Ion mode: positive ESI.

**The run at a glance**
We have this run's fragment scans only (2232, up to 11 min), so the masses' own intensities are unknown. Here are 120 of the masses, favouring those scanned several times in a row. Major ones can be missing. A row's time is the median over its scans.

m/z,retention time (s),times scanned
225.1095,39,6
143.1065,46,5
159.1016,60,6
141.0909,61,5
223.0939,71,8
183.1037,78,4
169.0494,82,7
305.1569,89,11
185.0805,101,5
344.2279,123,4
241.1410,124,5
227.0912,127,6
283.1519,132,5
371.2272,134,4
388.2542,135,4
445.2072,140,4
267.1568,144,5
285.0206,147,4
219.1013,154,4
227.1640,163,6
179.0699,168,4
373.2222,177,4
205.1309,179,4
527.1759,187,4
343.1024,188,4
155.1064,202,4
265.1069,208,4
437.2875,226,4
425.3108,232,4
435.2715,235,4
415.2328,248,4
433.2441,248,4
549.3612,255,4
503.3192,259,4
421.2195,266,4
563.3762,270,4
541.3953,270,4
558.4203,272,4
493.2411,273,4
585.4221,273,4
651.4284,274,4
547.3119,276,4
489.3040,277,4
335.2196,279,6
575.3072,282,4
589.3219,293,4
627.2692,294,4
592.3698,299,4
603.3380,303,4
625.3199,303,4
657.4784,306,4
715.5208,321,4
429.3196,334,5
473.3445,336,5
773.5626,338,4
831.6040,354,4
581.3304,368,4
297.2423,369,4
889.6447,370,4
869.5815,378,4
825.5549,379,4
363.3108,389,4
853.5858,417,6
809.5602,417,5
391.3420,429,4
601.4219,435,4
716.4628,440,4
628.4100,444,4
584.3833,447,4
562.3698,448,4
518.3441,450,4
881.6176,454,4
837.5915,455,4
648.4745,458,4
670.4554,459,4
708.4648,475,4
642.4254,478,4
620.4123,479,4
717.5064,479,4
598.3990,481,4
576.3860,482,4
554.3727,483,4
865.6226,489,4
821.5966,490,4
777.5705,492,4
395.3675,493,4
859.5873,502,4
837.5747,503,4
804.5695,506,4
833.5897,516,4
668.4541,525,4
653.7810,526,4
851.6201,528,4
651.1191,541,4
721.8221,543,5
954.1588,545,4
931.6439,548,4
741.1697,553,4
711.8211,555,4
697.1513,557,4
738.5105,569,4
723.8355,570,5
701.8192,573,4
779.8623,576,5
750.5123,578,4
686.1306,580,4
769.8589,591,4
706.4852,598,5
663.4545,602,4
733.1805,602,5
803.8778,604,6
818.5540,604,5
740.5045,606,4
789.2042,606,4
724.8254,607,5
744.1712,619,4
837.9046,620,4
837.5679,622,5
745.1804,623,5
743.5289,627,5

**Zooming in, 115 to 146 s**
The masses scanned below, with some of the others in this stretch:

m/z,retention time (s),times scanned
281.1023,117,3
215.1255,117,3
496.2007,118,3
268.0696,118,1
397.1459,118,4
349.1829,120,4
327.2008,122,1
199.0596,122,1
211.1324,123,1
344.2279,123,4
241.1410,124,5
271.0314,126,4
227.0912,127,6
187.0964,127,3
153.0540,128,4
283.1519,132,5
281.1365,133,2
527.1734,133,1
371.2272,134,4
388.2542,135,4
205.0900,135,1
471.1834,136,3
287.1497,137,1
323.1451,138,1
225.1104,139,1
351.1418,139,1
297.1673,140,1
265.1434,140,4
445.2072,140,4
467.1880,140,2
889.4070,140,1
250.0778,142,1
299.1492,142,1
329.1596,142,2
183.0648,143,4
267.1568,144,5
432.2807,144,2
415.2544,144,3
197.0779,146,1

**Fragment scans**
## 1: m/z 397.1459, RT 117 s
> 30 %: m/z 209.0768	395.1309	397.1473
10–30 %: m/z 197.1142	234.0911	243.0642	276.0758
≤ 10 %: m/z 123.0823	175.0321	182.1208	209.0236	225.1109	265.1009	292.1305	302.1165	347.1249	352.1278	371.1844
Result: Ion formula probably C17H26NaO9+. A better scan would help confirm this.

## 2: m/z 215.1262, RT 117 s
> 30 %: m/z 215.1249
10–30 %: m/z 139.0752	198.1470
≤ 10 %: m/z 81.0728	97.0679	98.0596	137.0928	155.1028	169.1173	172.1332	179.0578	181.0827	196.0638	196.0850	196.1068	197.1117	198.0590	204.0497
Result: No confident formula. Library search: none.

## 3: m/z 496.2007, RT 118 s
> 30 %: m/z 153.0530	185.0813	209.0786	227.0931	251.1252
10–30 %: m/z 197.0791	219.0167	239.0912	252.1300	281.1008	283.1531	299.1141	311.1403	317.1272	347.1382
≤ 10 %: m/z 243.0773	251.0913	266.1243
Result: Ion formula probably C20H34NO13+.

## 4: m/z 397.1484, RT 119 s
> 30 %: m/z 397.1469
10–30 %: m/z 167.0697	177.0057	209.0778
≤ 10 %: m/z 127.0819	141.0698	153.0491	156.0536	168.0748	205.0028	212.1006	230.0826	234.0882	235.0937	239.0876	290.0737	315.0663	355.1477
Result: Ion formula probably C17H26NaO9+. A better scan would help confirm this.

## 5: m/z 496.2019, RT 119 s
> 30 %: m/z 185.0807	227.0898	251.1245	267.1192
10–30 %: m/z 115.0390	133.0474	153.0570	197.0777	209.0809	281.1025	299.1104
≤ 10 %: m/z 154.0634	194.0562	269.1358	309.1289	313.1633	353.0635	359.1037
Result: Tentatively Kelampayoside A, COc1cc(OC2OC(COC3OCC(O)(CO)C3O)C(O)C(O)C2O)cc(OC)c1OC or a related isomer (C20H30O13, [M+NH4]+).

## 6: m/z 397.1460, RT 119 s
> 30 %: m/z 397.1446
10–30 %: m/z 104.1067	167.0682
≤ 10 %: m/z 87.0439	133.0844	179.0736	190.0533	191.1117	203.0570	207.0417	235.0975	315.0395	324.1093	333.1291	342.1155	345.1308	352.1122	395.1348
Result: Ion formula probably C17H26NaO9+. A better scan would help confirm this.

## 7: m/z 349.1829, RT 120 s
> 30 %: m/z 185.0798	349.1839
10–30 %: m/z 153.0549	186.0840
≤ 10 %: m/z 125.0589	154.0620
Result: [M+Na]+ of C14H30O8; probably heptaethylene glycol, OCCOCCOCCOCCOCCOCCOCCO or a near isomer. This ion alone may not settle the call. Estimated probability 0.72.
Peak formulas, by exact mass:
- 125.0589: C7H9O2+
- 153.0549: C8H9O3+
- 154.0620: C8H10O3+•
- 185.0798: C9H13O4+
- 349.1839: C14H30NaO8+ (precursor)

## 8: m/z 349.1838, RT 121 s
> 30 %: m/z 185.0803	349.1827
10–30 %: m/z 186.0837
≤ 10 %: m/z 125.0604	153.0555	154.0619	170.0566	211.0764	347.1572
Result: Tentatively heptaethylene glycol, OCCOCCOCCOCCOCCOCCOCCO (C14H30O8, [M+Na]+). This ion alone may not settle the call. Estimated probability 0.51.
Peak formulas, by exact mass:
- 125.0604: C7H9O2+
- 154.0619: C8H10O3+•
- 185.0803: C9H13O4+
- 349.1827: C14H30NaO8+ (precursor)

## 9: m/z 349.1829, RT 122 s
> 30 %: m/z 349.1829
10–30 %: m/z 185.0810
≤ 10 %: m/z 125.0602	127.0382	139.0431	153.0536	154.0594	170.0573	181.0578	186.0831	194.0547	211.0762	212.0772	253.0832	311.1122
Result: Tentatively heptaethylene glycol, OCCOCCOCCOCCOCCOCCOCCO (C14H30O8, [M+Na]+). This ion alone may not settle the call. Estimated probability 0.52.
Peak formulas, by exact mass:
- 125.0602: C7H9O2+
- 153.0536: C8H9O3+
- 185.0810: C9H13O4+
- 349.1829: C14H30NaO8+ (precursor)

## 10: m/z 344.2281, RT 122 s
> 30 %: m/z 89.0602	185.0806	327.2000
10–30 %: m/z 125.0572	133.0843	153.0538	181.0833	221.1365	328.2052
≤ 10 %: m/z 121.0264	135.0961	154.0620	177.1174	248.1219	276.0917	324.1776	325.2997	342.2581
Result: Elutes with scan 7, and together they fit one molecule, C14H30O8, as [M+Na]+ there and [M+NH4]+ here. Tentatively heptaethylene glycol, OCCOCCOCCOCCOCCOCCOCCO (C14H30O8, [M+NH4]+). A better scan would help confirm this. Estimated probability 0.54.
Possible structures for C14H30O8 [M+NH4]+ (probability):
- heptaethylene glycol, OCCOCCOCCOCCOCCOCCOCCO (0.54)
- none of these (0.46)
Peak formulas, by exact mass:
- 89.0602: C4H9O2+
- 153.0538: C8H9O3+
- 185.0806: C9H13O4+
- 327.2000: C14H31O8+

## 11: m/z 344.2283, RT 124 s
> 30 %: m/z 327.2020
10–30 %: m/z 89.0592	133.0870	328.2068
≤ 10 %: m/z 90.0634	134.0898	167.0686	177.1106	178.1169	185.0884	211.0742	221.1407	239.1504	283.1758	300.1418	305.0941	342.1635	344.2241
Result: Comes out with scan 7, and together they fit one molecule, C14H30O8, as [M+Na]+ there and [M+NH4]+ here. Tentatively heptaethylene glycol, OCCOCCOCCOCCOCCOCCOCCO (C14H30O8, [M+NH4]+). A better scan would help confirm this. Estimated probability 0.57.
Possible structures for C14H30O8 [M+NH4]+ (probability):
- heptaethylene glycol, OCCOCCOCCOCCOCCOCCOCCO (0.57)
- none of these (0.43)
Peak formulas, by exact mass:
- 89.0592: C4H9O2+
- 327.2020: C14H31O8+
- 344.2241: C14H34NO8+ (precursor)

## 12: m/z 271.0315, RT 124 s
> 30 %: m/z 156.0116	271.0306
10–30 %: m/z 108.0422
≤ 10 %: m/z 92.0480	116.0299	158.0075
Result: Tentatively sulfamethizole, Cc1nnc(NS(=O)(=O)c2ccc(N)cc2)s1 (C9H10N4O2S2, [M+H]+). A better scan would help confirm this. Estimated probability 0.54.
Possible structures for C9H10N4O2S2 [M+H]+ (probability):
- sulfamethizole, Cc1nnc(NS(=O)(=O)c2ccc(N)cc2)s1 (0.54)
- none of these (0.46)
Peak formulas, by exact mass:
- 108.0422: C4H4N4+•
- 156.0116: C6H6NO2S+
- 271.0306: C9H11N4O2S2+ (precursor)

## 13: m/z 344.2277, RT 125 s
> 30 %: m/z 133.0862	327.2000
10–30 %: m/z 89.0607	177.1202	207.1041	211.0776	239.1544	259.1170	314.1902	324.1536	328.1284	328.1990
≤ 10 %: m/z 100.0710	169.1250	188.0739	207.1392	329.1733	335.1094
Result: Elutes with scan 7, and together they fit one molecule, C14H30O8, as [M+Na]+ there and [M+NH4]+ here. Tentatively heptaethylene glycol, OCCOCCOCCOCCOCCOCCOCCO (C14H30O8, [M+NH4]+). A better scan would help confirm this. Estimated probability 0.54.
Possible structures for C14H30O8 [M+NH4]+ (probability):
- heptaethylene glycol, OCCOCCOCCOCCOCCOCCOCCO (0.54)
- none of these (0.46)
Peak formulas, by exact mass:
- 133.0862: C6H13O3+
- 327.2000: C14H31O8+

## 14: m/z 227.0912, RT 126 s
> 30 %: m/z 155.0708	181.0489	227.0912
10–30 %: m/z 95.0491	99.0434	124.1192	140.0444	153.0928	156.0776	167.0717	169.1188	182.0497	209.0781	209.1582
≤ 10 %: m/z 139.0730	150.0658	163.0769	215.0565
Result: Ion C11H15O5+, likely [M+H]+ of C11H14O5; structure open. Estimated probability 0.83.
Possible structures for C11H14O5 [M+H]+ (probability):
- COc1cc(C(=O)CCO)cc(OC)c1O (0.33)
- 4-hydroxy-3-(2-hydroxypropyl)-5-methoxybenzoic acid, COc1cc(C(=O)O)cc(CC(C)O)c1O (0.04)
- 3-hydroxy-1-(3-hydroxy-4,5-dimethoxyphenyl)propan-1-one, COc1cc(C(=O)CCO)cc(O)c1OC (0.03)
- none of these (0.60)
Peak formulas, by exact mass:
- 95.0491: C6H7O+
- 99.0434: C5H7O2+
- 155.0708: C8H11O3+
- 181.0489: C9H9O4+
- 227.0912: C11H15O5+ (precursor)

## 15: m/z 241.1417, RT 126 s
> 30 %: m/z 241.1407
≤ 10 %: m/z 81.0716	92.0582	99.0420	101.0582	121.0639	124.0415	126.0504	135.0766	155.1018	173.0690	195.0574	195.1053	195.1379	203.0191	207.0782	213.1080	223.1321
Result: Ion formula probably C11H22NaO4+. A better scan would help confirm this.

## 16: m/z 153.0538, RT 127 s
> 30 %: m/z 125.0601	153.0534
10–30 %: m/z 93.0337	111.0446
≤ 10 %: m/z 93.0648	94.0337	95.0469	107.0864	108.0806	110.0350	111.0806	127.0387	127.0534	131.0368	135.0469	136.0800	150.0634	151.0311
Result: Ion C8H9O3+, likely [M+H]+ of C8H8O3; structure open. A better scan would help confirm this. Estimated probability 0.82.
Possible structures for C8H8O3 [M+H]+ (probability):
- Vanillin, COc1cc(C=O)ccc1O (0.14)
- 3-Methylsalicylic acid, Cc1cccc(C(=O)O)c1O (0.07)
- 3-(cyclobuten-1-yl)oxolane-2,5-dione, O=C1CC(C2=CCC2)C(=O)O1 (0.04)
- none of these (0.75)
Peak formulas, by exact mass:
- 93.0337: C6H5O+
- 111.0446: C6H7O2+
- 125.0601: C7H9O2+
- 127.0387: C6H7O3+
- 153.0534: C8H9O3+ (precursor)

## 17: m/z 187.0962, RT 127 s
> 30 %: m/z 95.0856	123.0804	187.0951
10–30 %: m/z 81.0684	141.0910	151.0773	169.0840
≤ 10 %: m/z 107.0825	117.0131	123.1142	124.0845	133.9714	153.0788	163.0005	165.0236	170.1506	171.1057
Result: Ion C9H15O4+, likely [M+H]+ of C9H14O4; structure open. A better scan would help confirm this. Estimated probability 0.88.
Peak formulas, by exact mass:
- 95.0856: C7H11+
- 123.0804: C8H11O+
- 141.0910: C8H13O2+
- 187.0951: C9H15O4+ (precursor)

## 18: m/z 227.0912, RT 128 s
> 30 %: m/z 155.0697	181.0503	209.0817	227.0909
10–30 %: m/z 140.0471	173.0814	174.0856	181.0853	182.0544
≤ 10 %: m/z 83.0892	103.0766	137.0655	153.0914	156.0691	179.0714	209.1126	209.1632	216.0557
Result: Ion C11H15O5+, likely [M+H]+ of C11H14O5; structure open.

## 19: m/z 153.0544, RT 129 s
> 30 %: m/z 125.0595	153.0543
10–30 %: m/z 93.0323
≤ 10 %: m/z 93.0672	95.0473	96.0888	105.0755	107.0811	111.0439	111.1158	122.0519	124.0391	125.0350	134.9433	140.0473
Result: Tentatively Vanillin, COc1cc(C=O)ccc1O (C8H8O3, [M+H]+). A better scan would help confirm this. Estimated probability 0.60.
Possible structures for C8H8O3 [M+H]+ (probability):
- Vanillin, COc1cc(C=O)ccc1O (0.60)
- 3-methylperoxybenzaldehyde, COOc1cccc(C=O)c1 (0.03)
- none of these (0.37)
Peak formulas, by exact mass:
- 111.0439: C6H7O2+
- 125.0595: C7H9O2+
- 153.0543: C8H9O3+ (precursor)

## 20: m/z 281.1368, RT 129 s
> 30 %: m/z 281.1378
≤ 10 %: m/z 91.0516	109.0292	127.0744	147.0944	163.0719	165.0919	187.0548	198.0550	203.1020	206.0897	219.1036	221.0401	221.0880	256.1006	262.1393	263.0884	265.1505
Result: Ion formula probably C15H21O5+. A better scan would help confirm this.

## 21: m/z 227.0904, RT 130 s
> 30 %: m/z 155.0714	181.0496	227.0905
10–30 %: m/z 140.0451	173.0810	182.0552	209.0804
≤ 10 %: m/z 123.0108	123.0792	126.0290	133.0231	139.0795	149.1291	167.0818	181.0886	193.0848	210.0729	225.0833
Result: Ion C11H15O5+, likely [M+H]+ of C11H14O5; structure open.

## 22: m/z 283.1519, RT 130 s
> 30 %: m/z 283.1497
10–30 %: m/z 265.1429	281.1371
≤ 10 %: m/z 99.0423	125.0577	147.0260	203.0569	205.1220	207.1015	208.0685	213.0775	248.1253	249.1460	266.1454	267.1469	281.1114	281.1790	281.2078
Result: Ion formula probably C13H24NaO5+. A better scan would help confirm this.

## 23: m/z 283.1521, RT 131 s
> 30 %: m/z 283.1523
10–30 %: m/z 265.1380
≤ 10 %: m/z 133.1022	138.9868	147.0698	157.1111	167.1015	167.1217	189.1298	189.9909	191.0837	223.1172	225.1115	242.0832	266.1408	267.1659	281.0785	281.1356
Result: Ion formula probably C13H24NaO5+. A better scan would help confirm this.

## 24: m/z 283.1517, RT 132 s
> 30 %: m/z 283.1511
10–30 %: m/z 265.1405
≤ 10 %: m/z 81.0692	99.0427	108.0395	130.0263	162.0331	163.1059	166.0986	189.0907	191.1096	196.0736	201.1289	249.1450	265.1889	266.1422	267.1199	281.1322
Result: Ion formula probably C13H24NaO5+. A better scan would help confirm this.

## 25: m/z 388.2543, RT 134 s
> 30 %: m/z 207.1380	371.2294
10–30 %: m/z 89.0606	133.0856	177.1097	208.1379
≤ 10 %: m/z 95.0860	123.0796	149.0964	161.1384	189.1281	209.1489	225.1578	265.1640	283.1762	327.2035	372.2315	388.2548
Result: Ion formula probably C16H38NO9+. A better scan would help confirm this.

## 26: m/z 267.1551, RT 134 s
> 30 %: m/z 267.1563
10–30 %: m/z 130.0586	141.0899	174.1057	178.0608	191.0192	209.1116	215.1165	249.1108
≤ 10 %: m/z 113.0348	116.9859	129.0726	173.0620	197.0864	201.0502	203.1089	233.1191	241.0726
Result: Ion formula probably C13H24NaO4+. A better scan would help confirm this.

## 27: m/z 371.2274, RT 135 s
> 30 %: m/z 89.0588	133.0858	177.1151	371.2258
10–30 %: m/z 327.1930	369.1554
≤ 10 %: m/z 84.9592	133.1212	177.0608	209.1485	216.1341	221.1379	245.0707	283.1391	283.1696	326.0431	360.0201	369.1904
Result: Ion formula probably C16H35O9+. Estimated probability 0.83.
Peak formulas, by exact mass:
- 89.0588: C4H9O2+
- 133.0858: C6H13O3+
- 133.1212: C7H17O2+
- 221.1379: C10H21O5+
- 283.1391: C11H23O8+
- 371.2258: C16H35O9+ (precursor)

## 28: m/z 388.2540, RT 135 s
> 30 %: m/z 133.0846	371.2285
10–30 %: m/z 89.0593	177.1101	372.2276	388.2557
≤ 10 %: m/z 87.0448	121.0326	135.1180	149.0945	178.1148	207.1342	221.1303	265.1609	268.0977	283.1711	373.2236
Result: Tentatively Octaethylene glycol, OCCOCCOCCOCCOCCOCCOCCOCCO (C16H34O9, [M+NH4]+). A better scan would help confirm this. Estimated probability 0.56.
Possible structures for C16H34O9 [M+NH4]+ (probability):
- Octaethylene glycol, OCCOCCOCCOCCOCCOCCOCCOCCO (0.56)
- none of these (0.44)
Peak formulas, by exact mass:
- 87.0448: C4H7O2+
- 89.0593: C4H9O2+
- 371.2285: C16H35O9+
- 388.2557: C16H38NO9+ (precursor)

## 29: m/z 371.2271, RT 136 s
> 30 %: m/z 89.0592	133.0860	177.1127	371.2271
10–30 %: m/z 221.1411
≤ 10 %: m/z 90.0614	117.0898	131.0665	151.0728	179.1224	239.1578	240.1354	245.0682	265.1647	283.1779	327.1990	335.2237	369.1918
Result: Comes out with scan 28, and together they fit one molecule, C16H34O9, as [M+NH4]+ there and [M+H]+ here. That would make the ion C16H35O9+.
Peak formulas, by exact mass:
- 89.0592: C4H9O2+
- 117.0898: C6H13O2+
- 133.0860: C6H13O3+
- 177.1127: C8H17O4+
- 265.1647: C12H25O6+
- 371.2271: C16H35O9+ (precursor)

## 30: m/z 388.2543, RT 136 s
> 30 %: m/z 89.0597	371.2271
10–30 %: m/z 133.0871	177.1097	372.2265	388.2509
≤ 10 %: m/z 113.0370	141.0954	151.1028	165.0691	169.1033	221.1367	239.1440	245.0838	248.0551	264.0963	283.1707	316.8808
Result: Tentatively Octaethylene glycol, OCCOCCOCCOCCOCCOCCOCCOCCO (C16H34O9, [M+NH4]+). A better scan would help confirm this. Estimated probability 0.56.
Possible structures for C16H34O9 [M+NH4]+ (probability):
- Octaethylene glycol, OCCOCCOCCOCCOCCOCCOCCOCCO (0.56)
- none of these (0.44)
Peak formulas, by exact mass:
- 89.0597: C4H9O2+
- 165.0691: C13H9+
- 371.2271: C16H35O9+
- 388.2509: C16H38NO9+ (precursor)

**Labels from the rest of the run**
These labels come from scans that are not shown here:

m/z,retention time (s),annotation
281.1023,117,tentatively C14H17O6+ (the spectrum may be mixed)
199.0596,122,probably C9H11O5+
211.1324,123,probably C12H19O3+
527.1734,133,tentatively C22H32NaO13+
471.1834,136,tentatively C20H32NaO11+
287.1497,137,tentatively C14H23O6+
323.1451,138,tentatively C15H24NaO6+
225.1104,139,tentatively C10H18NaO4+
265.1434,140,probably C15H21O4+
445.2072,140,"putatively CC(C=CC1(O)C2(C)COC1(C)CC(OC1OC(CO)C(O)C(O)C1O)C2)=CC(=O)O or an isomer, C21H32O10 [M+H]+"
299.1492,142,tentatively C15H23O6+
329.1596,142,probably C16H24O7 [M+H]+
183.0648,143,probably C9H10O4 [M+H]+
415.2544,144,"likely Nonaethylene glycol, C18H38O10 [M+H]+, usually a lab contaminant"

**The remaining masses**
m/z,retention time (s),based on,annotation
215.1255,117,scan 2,unknown
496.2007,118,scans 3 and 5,"tentatively Kelampayoside A or an isomer, C20H30O13 [M+NH4]+"
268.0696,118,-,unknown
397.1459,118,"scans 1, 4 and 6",tentatively C17H26NaO9+
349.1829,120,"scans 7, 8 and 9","likely heptaethylene glycol or an isomer, C14H30O8 [M+Na]+, usually a lab contaminant"
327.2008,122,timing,"probably [M+H]+ of the molecule that gives 349.1829 (likely heptaethylene glycol or an isomer), usually a lab contaminant"
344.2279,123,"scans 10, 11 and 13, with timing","probably [M+NH4]+ of the molecule that gives 349.1829 (likely heptaethylene glycol or an isomer), usually a lab contaminant"
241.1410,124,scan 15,tentatively C11H22NaO4+
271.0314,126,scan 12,"tentatively sulfamethizole, C9H10N4O2S2 [M+H]+, often an added standard"
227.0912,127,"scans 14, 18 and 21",probably C11H14O5 [M+H]+
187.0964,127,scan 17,probably C9H14O4 [M+H]+
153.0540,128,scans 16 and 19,"tentatively Vanillin, C8H8O3 [M+H]+"
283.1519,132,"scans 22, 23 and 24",tentatively C13H24NaO5+
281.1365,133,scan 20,tentatively C15H21O5+
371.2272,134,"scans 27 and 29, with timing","probably [M+H]+ of the molecule that gives 388.2542 (tentatively Octaethylene glycol), usually a lab contaminant"
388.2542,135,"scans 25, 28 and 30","tentatively Octaethylene glycol, C16H34O9 [M+NH4]+, usually a lab contaminant"
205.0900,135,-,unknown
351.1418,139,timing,probably [M+Na]+ of the molecule that gives 329.1596 (C16H24O7)
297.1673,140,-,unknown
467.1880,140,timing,probably [M+Na]+ of the molecule that gives 445.2072 (C21H32O10)
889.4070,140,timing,probably [2M+H]+ of the molecule that gives 445.2072 (C21H32O10)
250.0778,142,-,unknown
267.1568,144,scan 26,tentatively C13H24NaO4+
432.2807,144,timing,"probably [M+NH4]+ of the molecule that gives 415.2544 (likely Nonaethylene glycol), usually a lab contaminant"
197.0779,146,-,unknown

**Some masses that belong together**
- At 120 s, 3 masses probably come from one molecule, likely heptaethylene glycol or an isomer (C14H30O8), usually a lab contaminant: 349.1829 [M+Na]+, 327.2008 [M+H]+ and 344.2279 [M+NH4]+.
- At 135 s, 2 masses probably come from one molecule, tentatively Octaethylene glycol (C16H34O9), usually a lab contaminant: 388.2542 [M+NH4]+ and 371.2272 [M+H]+.
- At 140 s, 3 masses probably come from one molecule, putatively CC(C=CC1(O)C2(C)COC1(C)CC(OC1OC(CO)C(O)C(O)C1O)C2)=CC(=O)O or an isomer (C21H32O10): 445.2072 [M+H]+, 467.1880 [M+Na]+ and 889.4070 [2M+H]+.
- At 142 s, 2 masses probably come from one molecule, C16H24O7: 329.1596 [M+H]+ and 351.1418 [M+Na]+.
- At 144 s, 2 masses probably come from one molecule, likely Nonaethylene glycol (C18H38O10), usually a lab contaminant: 415.2544 [M+H]+ and 432.2807 [M+NH4]+.